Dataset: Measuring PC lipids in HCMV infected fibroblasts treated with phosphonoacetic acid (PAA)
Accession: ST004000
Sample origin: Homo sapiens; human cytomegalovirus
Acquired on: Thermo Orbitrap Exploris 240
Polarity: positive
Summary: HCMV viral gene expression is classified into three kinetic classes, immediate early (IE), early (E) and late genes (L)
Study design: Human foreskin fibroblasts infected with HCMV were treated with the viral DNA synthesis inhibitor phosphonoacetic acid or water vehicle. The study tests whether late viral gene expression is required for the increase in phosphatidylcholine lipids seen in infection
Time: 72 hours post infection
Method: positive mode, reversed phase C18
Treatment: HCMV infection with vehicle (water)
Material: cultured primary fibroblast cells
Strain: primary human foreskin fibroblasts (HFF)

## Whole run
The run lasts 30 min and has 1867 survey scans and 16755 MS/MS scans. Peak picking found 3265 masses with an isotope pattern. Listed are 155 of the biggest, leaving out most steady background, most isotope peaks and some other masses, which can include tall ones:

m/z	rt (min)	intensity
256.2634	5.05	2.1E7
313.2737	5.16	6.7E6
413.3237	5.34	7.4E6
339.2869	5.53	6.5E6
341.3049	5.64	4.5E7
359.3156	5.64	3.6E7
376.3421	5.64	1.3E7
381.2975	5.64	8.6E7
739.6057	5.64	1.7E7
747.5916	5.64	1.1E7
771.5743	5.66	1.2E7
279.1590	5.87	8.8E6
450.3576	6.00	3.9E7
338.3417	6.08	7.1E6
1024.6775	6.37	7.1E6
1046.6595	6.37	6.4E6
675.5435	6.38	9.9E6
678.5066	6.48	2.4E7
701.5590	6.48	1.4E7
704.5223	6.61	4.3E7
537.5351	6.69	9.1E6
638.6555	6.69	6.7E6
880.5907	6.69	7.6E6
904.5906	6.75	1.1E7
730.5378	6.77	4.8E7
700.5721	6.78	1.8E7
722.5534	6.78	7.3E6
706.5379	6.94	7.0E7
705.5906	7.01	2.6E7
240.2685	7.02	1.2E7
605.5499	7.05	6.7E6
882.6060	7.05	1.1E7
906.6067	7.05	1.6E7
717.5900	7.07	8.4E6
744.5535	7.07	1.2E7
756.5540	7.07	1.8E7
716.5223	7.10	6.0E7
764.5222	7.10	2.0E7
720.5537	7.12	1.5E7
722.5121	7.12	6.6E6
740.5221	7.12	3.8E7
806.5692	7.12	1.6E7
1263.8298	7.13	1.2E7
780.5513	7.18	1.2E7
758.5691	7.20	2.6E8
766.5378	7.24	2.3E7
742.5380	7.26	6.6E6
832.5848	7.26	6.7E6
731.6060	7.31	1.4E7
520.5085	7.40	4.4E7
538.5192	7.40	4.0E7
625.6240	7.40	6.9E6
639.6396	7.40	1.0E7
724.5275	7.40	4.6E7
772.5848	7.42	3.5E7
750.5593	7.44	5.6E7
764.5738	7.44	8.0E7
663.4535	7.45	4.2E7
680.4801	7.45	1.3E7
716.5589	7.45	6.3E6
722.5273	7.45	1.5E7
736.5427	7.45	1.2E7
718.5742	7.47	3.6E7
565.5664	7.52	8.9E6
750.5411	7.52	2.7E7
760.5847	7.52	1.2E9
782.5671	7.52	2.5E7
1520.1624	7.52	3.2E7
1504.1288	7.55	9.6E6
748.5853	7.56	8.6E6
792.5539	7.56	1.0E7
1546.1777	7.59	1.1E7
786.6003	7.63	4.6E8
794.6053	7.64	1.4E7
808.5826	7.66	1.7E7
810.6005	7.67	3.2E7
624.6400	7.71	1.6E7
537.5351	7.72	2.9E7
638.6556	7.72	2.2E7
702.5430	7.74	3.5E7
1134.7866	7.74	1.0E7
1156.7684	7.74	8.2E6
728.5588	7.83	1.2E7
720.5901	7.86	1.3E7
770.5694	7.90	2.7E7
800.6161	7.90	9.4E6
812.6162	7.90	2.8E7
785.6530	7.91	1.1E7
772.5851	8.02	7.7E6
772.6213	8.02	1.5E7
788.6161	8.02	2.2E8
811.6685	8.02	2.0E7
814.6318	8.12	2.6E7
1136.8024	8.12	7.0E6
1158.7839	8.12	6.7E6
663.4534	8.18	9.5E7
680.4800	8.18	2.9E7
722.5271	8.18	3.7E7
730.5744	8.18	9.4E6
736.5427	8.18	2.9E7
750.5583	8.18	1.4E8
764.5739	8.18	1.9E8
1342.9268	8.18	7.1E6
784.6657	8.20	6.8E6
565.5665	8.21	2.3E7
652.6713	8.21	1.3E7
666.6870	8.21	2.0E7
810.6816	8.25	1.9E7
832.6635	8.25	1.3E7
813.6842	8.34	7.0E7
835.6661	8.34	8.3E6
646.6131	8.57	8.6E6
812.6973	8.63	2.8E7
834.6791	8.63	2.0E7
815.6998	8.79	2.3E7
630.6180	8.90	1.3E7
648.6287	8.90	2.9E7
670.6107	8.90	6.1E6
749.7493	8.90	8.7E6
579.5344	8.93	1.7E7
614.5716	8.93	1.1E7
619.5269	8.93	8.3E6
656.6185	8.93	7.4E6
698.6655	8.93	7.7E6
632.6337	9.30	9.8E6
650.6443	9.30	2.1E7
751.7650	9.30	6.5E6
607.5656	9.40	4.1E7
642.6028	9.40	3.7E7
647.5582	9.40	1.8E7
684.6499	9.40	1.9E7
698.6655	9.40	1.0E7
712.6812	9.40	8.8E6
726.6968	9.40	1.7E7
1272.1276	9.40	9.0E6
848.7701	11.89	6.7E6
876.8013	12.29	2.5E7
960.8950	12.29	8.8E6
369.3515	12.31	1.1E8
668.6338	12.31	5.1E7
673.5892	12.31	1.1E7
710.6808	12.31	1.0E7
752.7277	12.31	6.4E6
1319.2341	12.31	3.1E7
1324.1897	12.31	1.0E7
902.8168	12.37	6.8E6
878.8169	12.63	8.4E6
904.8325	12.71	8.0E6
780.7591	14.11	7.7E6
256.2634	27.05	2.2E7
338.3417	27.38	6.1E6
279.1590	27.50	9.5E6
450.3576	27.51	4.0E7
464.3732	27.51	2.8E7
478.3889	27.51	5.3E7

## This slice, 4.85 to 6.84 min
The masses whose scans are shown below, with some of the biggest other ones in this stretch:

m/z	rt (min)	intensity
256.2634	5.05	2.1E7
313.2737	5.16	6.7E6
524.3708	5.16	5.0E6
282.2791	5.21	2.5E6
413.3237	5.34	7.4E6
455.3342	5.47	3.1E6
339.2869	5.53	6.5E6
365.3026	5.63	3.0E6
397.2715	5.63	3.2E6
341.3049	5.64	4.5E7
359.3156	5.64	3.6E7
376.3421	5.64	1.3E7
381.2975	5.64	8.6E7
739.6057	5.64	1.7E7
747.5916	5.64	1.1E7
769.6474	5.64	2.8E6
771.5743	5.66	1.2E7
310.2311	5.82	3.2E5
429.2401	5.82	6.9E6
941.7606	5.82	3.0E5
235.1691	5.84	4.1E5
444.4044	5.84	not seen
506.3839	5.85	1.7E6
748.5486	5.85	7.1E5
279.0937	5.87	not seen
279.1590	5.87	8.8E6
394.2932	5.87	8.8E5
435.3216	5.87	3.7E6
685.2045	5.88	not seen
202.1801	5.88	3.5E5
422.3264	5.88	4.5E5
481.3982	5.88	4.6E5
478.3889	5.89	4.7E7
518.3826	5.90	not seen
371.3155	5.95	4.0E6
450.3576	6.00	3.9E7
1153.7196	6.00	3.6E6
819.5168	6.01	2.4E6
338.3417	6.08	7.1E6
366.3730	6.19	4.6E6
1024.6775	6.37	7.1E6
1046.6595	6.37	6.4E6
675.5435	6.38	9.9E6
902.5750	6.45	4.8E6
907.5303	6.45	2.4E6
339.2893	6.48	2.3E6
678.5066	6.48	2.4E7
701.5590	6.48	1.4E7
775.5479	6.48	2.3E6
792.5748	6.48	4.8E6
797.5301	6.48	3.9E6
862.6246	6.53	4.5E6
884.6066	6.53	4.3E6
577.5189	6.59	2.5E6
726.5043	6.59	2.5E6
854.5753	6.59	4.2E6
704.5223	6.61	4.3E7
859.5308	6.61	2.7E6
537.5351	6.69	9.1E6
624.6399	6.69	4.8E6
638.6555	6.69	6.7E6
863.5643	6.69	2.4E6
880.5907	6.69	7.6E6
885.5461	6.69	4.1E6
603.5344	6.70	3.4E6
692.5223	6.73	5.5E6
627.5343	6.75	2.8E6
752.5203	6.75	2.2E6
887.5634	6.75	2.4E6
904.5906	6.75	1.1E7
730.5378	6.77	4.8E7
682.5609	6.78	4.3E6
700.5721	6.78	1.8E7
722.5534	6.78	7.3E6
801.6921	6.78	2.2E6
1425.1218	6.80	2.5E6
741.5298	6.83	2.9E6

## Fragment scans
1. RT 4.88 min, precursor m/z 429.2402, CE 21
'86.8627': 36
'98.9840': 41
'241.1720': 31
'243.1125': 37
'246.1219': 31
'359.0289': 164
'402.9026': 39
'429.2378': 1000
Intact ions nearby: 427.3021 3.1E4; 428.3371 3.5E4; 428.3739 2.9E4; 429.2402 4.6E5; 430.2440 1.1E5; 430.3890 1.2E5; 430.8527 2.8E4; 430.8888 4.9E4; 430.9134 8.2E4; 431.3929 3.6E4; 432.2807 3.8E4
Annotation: Likely siloxane background ion. A better scan would help confirm this.

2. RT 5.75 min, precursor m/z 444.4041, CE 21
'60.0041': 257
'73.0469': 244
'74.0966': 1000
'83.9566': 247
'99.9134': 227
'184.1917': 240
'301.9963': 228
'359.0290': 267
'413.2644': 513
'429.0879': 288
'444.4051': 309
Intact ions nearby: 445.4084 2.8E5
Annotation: Likely siloxane background ion. A better scan would help confirm this.

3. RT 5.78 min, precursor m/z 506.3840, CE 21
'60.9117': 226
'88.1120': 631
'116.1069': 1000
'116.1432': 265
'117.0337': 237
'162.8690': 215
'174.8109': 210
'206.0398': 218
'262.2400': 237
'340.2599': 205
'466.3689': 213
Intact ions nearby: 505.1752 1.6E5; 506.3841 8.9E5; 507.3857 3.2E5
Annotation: Best ion formula, uncertain: C30H52NO5+. Class: Steroids and steroid derivatives.
Annotated peaks: m/z 117.0337 C8H5O+; m/z 116.1432 C7H18N+; m/z 116.1069 C6H14NO+; m/z 88.1120 C5H14N+
Candidates for C30H48O5 [M+NH4]+, with the chance of each: euscaphic acid, CC1CCC2(C(=O)O)CCC3(C)C(=CCC4C5(C)CC(O)C(O)C(C)(C)C5CCC43C)C2C1(C)O, p=10%; none of these, p=90%

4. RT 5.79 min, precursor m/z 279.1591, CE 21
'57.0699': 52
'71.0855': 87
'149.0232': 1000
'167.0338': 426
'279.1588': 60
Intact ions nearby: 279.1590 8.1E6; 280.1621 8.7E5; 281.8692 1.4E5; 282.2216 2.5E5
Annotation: [M+H]+ of C16H22O4; best candidate, uncertain: MEHP, CCCCC(CC)COC(=O)c1ccccc1C(=O)O. Class: Benzene and substituted derivatives.
Annotated peaks: m/z 279.1588 C16H23O4+ precursor; m/z 167.0338 C8H7O4+; m/z 149.0232 C8H5O3+; m/z 71.0855 C5H11+; m/z 57.0699 C4H9+
Candidates for C16H22O4 [M+H]+, with the chance of each: MEHP, CCCCC(CC)COC(=O)c1ccccc1C(=O)O, p=67%; Octyl hydrogen phthalate, CCCCCCCCOC(=O)c1ccccc1C(=O)O, p=4%; none of these, p=29%

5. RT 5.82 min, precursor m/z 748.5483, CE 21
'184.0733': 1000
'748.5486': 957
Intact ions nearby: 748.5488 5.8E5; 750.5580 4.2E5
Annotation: Probably PS O-34:1, C40H78NO9P, as [M+H]+. A better scan would help confirm this.
Annotated peaks: m/z 748.5486 C40H79NO9P+ precursor; m/z 184.0733 C5H15NO4P+

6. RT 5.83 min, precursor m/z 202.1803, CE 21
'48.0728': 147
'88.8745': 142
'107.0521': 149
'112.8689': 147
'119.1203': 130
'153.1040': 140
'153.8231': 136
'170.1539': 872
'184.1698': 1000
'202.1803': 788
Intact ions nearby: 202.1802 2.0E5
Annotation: Likely formula C11H23NO2 ([M+H]+, ion C11H24NO2+).
Annotated peaks: m/z 202.1803 C11H24NO2+ precursor; m/z 184.1698 C11H22NO+ (H2O lost); m/z 170.1539 C10H20NO+ (CH4O lost)
Candidates for C11H23NO2 [M+H]+, with the chance of each: 11-aminoundecanoicacid, NCCCCCCCCCCC(=O)O, p=21%; none of these, p=79%

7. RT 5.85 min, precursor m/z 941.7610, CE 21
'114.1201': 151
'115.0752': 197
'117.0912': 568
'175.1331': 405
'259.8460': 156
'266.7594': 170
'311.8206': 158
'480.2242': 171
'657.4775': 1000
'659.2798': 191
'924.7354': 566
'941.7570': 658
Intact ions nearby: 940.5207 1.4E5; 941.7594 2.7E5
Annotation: Mass differences fit NH3 to 924.7354.

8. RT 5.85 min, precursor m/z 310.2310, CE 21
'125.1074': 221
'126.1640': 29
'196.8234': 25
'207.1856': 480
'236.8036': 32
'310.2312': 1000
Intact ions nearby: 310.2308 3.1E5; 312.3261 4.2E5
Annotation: Best ion formula, uncertain: C17H32N3S+.
Annotated peaks: m/z 310.2312 C17H32N3S+ precursor; m/z 207.1856 C13H23N2+; m/z 125.1074 C7H13N2+
Candidates for C17H31N3S [M+H]+, with the chance of each: N,N'-dicyclohexylthiomorpholine-4-carboximidamide, C1CCC(N=C(NC2CCCCC2)N2CCSCC2)CC1, p=18%; none of these, p=82%

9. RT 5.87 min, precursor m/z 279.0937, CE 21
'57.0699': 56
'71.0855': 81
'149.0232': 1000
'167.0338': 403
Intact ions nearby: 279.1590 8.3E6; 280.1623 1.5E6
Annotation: Unassigned.

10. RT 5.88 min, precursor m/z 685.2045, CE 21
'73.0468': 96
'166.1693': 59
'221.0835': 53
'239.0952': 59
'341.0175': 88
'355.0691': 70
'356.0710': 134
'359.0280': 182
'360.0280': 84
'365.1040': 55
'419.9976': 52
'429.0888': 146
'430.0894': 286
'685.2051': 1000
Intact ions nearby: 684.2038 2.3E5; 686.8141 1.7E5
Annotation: Likely siloxane background ion.

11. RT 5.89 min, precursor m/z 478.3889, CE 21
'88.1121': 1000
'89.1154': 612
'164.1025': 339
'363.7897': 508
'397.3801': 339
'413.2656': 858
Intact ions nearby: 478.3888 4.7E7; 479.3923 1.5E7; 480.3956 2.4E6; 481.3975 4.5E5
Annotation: Best ion formula, uncertain: C29H52NO4+. Much of the strong signal is not assigned to this ion.

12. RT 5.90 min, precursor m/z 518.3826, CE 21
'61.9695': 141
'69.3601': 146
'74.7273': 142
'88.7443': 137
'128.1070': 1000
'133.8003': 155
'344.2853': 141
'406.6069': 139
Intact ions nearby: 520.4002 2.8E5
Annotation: Best ion formula, uncertain: C31H52NO5+. A better scan would help confirm this. Much of the strong signal is not assigned to this ion.

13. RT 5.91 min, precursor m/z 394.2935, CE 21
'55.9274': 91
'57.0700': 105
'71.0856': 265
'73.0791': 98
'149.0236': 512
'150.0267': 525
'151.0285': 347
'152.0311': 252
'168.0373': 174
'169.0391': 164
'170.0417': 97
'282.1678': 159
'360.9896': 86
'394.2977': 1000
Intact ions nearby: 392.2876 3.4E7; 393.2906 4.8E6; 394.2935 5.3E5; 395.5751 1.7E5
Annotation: Unknown.

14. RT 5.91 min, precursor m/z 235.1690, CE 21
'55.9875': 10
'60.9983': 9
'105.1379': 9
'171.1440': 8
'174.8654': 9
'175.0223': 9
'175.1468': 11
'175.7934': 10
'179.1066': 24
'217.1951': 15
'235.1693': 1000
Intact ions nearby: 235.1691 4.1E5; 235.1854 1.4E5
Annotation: Best ion formula, uncertain: C15H23O2+.

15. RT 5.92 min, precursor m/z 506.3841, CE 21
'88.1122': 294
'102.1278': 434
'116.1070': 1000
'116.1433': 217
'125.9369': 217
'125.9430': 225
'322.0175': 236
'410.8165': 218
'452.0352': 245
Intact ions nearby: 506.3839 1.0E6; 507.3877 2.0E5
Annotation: Best ion formula, uncertain: C30H52NO5+. A better scan would help confirm this.
Annotated peaks: m/z 116.1433 C7H18N+; m/z 116.1070 C6H14NO+; m/z 102.1278 C6H16N+; m/z 88.1122 C5H14N+

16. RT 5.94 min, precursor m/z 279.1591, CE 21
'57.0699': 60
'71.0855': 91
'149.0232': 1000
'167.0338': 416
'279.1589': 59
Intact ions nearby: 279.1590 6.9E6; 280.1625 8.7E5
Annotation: [M+H]+ of C16H22O4; best candidate, uncertain: MEHP, CCCCC(CC)COC(=O)c1ccccc1C(=O)O. Class: Benzene and substituted derivatives.
Annotated peaks: m/z 279.1589 C16H23O4+ precursor; m/z 167.0338 C8H7O4+; m/z 149.0232 C8H5O3+; m/z 71.0855 C5H11+; m/z 57.0699 C4H9+
Candidates for C16H22O4 [M+H]+, with the chance of each: MEHP, CCCCC(CC)COC(=O)c1ccccc1C(=O)O, p=67%; Octyl hydrogen phthalate, CCCCCCCCOC(=O)c1ccccc1C(=O)O, p=4%; none of these, p=29%

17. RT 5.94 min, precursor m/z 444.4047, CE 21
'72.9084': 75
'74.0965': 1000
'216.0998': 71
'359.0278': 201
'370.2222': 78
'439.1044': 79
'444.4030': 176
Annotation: Likely siloxane background ion. A better scan would help confirm this.

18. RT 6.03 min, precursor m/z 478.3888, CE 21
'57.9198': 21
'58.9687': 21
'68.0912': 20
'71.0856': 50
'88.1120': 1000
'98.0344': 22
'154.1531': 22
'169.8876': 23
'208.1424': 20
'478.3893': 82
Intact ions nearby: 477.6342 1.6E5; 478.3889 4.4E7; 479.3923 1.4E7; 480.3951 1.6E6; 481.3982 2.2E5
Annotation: Best ion formula, uncertain: C29H52NO4+. Class: Steroids and steroid derivatives.
Annotated peaks: m/z 478.3893 C29H52NO4+ precursor; m/z 88.1120 C5H14N+; m/z 71.0856 C5H11+

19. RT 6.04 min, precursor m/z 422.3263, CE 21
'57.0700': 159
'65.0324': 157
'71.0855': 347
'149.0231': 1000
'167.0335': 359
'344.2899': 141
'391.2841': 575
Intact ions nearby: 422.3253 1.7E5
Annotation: Likely formula C25H40O4 ([M+NH4]+, ion C25H44NO4+). Class: Benzene and substituted derivatives.
Annotated peaks: m/z 391.2841 C24H39O4+ (CH5N lost); m/z 167.0335 C8H7O4+; m/z 149.0231 C8H5O3+; m/z 71.0855 C5H11+; m/z 57.0700 C4H9+

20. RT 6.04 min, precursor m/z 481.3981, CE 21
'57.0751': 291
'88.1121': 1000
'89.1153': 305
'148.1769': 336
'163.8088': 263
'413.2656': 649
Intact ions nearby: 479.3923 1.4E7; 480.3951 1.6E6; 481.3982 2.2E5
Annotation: Best ion formula, uncertain: C28H53N2O4+. This ion alone may not settle the call. Much of the strong signal is not assigned to this ion.

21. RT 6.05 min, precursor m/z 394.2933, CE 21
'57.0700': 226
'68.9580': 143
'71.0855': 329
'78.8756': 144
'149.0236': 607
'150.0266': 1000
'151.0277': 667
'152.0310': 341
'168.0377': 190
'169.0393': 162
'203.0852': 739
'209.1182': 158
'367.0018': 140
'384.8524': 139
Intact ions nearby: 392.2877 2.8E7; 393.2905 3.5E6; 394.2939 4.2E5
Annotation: Unassigned.

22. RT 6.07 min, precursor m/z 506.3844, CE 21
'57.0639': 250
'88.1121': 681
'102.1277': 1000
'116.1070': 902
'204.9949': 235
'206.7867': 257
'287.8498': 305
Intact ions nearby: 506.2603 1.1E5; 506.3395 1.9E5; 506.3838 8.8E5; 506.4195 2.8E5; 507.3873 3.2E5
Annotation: Best ion formula, uncertain: C30H52NO5+.
Annotated peaks: m/z 116.1070 C6H14NO+; m/z 102.1277 C6H16N+; m/z 88.1121 C5H14N+

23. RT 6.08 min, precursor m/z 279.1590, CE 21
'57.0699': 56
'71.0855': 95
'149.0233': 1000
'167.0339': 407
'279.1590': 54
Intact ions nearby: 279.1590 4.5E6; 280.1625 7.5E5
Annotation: [M+H]+ of C16H22O4; best candidate, uncertain: MEHP, CCCCC(CC)COC(=O)c1ccccc1C(=O)O. Class: Benzene and substituted derivatives.
Annotated peaks: m/z 279.1590 C16H23O4+ precursor; m/z 167.0339 C8H7O4+; m/z 149.0233 C8H5O3+; m/z 71.0855 C5H11+; m/z 57.0699 C4H9+
Candidates for C16H22O4 [M+H]+, with the chance of each: MEHP, CCCCC(CC)COC(=O)c1ccccc1C(=O)O, p=67%; Octyl hydrogen phthalate, CCCCCCCCOC(=O)c1ccccc1C(=O)O, p=4%; none of these, p=29%

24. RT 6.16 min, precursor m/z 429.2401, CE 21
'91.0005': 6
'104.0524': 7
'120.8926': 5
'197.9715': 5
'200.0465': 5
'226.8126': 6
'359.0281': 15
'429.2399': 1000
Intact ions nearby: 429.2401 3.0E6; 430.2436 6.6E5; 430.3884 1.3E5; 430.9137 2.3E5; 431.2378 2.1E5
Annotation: Likely siloxane background ion. A better scan would help confirm this.

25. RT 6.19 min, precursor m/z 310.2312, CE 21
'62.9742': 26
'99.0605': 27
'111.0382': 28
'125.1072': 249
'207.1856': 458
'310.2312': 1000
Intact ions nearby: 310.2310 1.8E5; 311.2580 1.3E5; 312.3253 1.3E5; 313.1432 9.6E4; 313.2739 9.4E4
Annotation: [M+H]+ of C17H31N3S; best candidate, uncertain: N,N'-dicyclohexylthiomorpholine-4-carboximidamide, C1CCC(N=C(NC2CCCCC2)N2CCSCC2)CC1. A better scan would help confirm this.
Annotated peaks: m/z 310.2312 C17H32N3S+ precursor; m/z 207.1856 C13H23N2+; m/z 125.1072 C7H13N2+
Candidates for C17H31N3S [M+H]+, with the chance of each: N,N'-dicyclohexylthiomorpholine-4-carboximidamide, C1CCC(N=C(NC2CCCCC2)N2CCSCC2)CC1, p=52%; none of these, p=48%

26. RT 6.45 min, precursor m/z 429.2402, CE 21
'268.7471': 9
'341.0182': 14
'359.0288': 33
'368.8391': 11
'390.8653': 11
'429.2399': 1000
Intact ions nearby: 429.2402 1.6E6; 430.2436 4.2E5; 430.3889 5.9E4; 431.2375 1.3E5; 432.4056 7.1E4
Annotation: Likely siloxane background ion. A better scan would help confirm this.

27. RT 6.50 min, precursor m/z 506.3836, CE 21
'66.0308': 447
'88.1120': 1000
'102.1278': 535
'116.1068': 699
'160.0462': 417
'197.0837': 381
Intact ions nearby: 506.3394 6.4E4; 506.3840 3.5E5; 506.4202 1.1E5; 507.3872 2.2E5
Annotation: Best ion formula, uncertain: C30H52NO5+. A better scan would help confirm this.
Annotated peaks: m/z 197.0837 C13H11NO+•; m/z 116.1068 C6H14NO+; m/z 102.1278 C6H16N+; m/z 88.1120 C5H14N+

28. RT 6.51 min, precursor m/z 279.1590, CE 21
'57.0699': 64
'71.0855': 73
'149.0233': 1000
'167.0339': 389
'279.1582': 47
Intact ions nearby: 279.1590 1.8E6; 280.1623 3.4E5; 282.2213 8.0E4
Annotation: [M+H]+ of C16H22O4; best candidate, uncertain: MEHP, CCCCC(CC)COC(=O)c1ccccc1C(=O)O. Class: Benzene and substituted derivatives.
Annotated peaks: m/z 279.1582 C16H23O4+ precursor; m/z 167.0339 C8H7O4+; m/z 149.0233 C8H5O3+; m/z 71.0855 C5H11+; m/z 57.0699 C4H9+
Candidates for C16H22O4 [M+H]+, with the chance of each: MEHP, CCCCC(CC)COC(=O)c1ccccc1C(=O)O, p=67%; Octyl hydrogen phthalate, CCCCCCCCOC(=O)c1ccccc1C(=O)O, p=4%; none of these, p=29%

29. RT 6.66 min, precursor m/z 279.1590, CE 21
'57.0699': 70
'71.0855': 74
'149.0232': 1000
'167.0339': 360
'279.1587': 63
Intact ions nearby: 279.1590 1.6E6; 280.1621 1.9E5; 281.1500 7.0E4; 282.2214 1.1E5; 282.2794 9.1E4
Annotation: [M+H]+ of C16H22O4; best candidate, uncertain: MEHP, CCCCC(CC)COC(=O)c1ccccc1C(=O)O. Class: Benzene and substituted derivatives.
Annotated peaks: m/z 279.1587 C16H23O4+ precursor; m/z 167.0339 C8H7O4+; m/z 149.0232 C8H5O3+; m/z 71.0855 C5H11+; m/z 57.0699 C4H9+
Candidates for C16H22O4 [M+H]+, with the chance of each: MEHP, CCCCC(CC)COC(=O)c1ccccc1C(=O)O, p=67%; Octyl hydrogen phthalate, CCCCCCCCOC(=O)c1ccccc1C(=O)O, p=4%; none of these, p=29%

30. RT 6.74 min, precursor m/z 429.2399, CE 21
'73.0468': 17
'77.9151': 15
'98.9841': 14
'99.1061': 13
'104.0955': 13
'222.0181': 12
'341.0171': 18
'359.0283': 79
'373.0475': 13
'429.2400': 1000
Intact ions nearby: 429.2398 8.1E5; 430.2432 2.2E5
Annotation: Likely siloxane background ion. A better scan would help confirm this.

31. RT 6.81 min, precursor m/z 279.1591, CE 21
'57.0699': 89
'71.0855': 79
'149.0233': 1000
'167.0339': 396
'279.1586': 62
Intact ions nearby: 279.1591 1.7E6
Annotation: [M+H]+ of C16H22O4; best candidate, uncertain: MEHP, CCCCC(CC)COC(=O)c1ccccc1C(=O)O. Class: Benzene and substituted derivatives.
Annotated peaks: m/z 279.1586 C16H23O4+ precursor; m/z 167.0339 C8H7O4+; m/z 149.0233 C8H5O3+; m/z 71.0855 C5H11+; m/z 57.0699 C4H9+
Candidates for C16H22O4 [M+H]+, with the chance of each: MEHP, CCCCC(CC)COC(=O)c1ccccc1C(=O)O, p=67%; Octyl hydrogen phthalate, CCCCCCCCOC(=O)c1ccccc1C(=O)O, p=4%; none of these, p=29%

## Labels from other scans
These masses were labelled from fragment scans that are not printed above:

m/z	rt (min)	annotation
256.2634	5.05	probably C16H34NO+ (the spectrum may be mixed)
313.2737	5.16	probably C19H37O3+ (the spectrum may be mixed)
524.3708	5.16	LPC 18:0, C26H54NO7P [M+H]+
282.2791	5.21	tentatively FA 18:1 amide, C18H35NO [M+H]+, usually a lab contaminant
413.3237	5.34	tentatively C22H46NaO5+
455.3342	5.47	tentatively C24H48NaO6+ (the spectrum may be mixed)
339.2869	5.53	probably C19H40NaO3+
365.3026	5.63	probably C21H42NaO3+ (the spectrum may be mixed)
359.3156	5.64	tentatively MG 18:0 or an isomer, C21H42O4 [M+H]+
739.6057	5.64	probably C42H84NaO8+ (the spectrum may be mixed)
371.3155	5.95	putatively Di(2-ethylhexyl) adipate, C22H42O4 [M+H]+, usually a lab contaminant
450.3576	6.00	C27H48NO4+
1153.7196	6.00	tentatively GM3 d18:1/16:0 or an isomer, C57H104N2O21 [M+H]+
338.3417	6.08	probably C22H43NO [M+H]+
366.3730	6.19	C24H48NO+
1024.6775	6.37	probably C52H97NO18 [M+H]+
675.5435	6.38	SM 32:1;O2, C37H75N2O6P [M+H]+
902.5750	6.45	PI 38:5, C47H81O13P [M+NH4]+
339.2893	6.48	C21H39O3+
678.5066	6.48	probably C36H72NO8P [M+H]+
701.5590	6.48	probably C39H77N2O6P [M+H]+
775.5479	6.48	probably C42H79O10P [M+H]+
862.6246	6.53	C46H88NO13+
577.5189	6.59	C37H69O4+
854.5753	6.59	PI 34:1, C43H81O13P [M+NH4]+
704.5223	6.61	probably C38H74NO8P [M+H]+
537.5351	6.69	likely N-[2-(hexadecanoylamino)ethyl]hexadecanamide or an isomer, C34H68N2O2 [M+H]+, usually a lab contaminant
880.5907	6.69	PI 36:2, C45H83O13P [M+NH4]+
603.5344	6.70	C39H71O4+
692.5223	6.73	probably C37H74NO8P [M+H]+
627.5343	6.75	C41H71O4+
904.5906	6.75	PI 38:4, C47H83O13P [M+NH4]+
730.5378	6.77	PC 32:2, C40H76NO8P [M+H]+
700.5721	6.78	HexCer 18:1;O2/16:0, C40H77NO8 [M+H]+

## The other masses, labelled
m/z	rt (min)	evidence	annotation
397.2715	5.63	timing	probably [M+K]+ of the molecule that gives 359.3156 (tentatively MG 18:0 or an isomer)
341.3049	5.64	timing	probably [M+H-H2O]+ of the molecule that gives 359.3156 (tentatively MG 18:0 or an isomer)
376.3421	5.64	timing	probably [M+NH4]+ of the molecule that gives 359.3156 (tentatively MG 18:0 or an isomer)
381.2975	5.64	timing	probably [M+Na]+ of the molecule that gives 359.3156 (tentatively MG 18:0 or an isomer)
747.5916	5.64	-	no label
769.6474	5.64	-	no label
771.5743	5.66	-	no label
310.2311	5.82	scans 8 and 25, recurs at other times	tentatively N,N'-dicyclohexylthiomorpholine-4-carboximidamide, C17H31N3S [M+H]+ (perhaps background, or a peak's tail)
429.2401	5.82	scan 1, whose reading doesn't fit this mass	no label
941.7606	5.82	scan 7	no label
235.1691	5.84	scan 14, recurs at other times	tentatively C15H23O2+ (perhaps background, or a peak's tail)
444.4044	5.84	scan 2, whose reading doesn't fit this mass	no label
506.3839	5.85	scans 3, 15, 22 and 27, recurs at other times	tentatively C30H52NO5+ (perhaps background, or a peak's tail)
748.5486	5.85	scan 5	likely PS O-34:1, C40H78NO9P [M+H]+
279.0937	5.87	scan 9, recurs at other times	no label (perhaps background, or a peak's tail)
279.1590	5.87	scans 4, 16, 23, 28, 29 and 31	tentatively MEHP, C16H22O4 [M+H]+, usually a lab contaminant
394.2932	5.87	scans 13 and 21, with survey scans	probably an isotope peak of 391.2842
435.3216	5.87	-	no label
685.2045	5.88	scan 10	probably a siloxane background ion (not in the survey scan, so doubtful)
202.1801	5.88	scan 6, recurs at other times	probably C11H23NO2 [M+H]+ (perhaps background, or a peak's tail)
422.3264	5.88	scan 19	probably C25H40O4 [M+NH4]+
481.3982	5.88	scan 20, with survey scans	probably an isotope peak of 479.3923, and not the ion that its scan alone suggests
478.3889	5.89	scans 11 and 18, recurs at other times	tentatively C29H52NO4+ (the spectrum may be mixed) (perhaps background, or a peak's tail)
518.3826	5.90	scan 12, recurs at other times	tentatively C31H52NO5+ (the spectrum may be mixed) (not in the survey scan, so doubtful) (perhaps background, or a peak's tail)
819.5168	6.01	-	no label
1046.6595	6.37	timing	probably [M+Na]+ of the molecule that gives 1024.6775 (C52H97NO18)
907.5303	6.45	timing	probably [M+Na]+ of the molecule that gives 902.5750 (PI 38:5)
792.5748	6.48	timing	probably [M+NH4]+ of the molecule that gives 775.5479 (C42H79O10P)
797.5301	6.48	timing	probably [M+Na]+ of the molecule that gives 775.5479 (C42H79O10P)
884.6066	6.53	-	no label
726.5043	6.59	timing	probably [M+Na]+ of the molecule that gives 704.5223 (C38H74NO8P)
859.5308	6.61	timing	probably [M+Na]+ of the molecule that gives 854.5753 (PI 34:1)
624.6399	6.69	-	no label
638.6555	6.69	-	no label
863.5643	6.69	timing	probably [M+H]+ of the molecule that gives 880.5907 (PI 36:2)
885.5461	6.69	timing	probably [M+Na]+ of the molecule that gives 880.5907 (PI 36:2)
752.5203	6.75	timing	probably [M+Na]+ of the molecule that gives 730.5378 (PC 32:2)
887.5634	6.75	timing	probably [M+H]+ of the molecule that gives 904.5906 (PI 38:4)
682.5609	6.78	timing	probably [M+H-H2O]+ of the molecule that gives 700.5721 (HexCer 18:1;O2/16:0)
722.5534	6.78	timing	probably [M+Na]+ of the molecule that gives 700.5721 (HexCer 18:1;O2/16:0)
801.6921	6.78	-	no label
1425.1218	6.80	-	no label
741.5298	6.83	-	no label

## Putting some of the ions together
- At 5.64 min, 5 masses probably come from one molecule, tentatively MG 18:0 or an isomer (C21H42O4): 359.3156 [M+H]+, 381.2975 [M+Na]+, 376.3421 [M+NH4]+, 397.2715 [M+K]+ and 341.3049 [M+H-H2O]+.
- At 6.37 min, 2 masses probably come from one molecule, C52H97NO18: 1024.6775 [M+H]+ and 1046.6595 [M+Na]+.
- At 6.45 min, 2 masses probably come from one molecule, PI 38:5 (C47H81O13P): 902.5750 [M+NH4]+ and 907.5303 [M+Na]+.
- At 6.48 min, 3 masses probably come from one molecule, C42H79O10P: 775.5479 [M+H]+, 797.5301 [M+Na]+ and 792.5748 [M+NH4]+.
- At 6.59 min, 2 masses probably come from one molecule, PI 34:1 (C43H81O13P): 854.5753 [M+NH4]+ and 859.5308 [M+Na]+.
- At 6.61 min, 2 masses probably come from one molecule, C38H74NO8P: 704.5223 [M+H]+ and 726.5043 [M+Na]+.
- At 6.69 min, 3 masses probably come from one molecule, PI 36:2 (C45H83O13P): 880.5907 [M+NH4]+, 863.5643 [M+H]+ and 885.5461 [M+Na]+.
- At 6.75 min, 2 masses probably come from one molecule, PI 38:4 (C47H83O13P): 904.5906 [M+NH4]+ and 887.5634 [M+H]+.
- At 6.77 min, 2 masses probably come from one molecule, PC 32:2 (C40H76NO8P): 730.5378 [M+H]+ and 752.5203 [M+Na]+.
- At 6.78 min, 3 masses probably come from one molecule, HexCer 18:1;O2/16:0 (C40H77NO8): 700.5721 [M+H]+, 722.5534 [M+Na]+ and 682.5609 [M+H-H2O]+.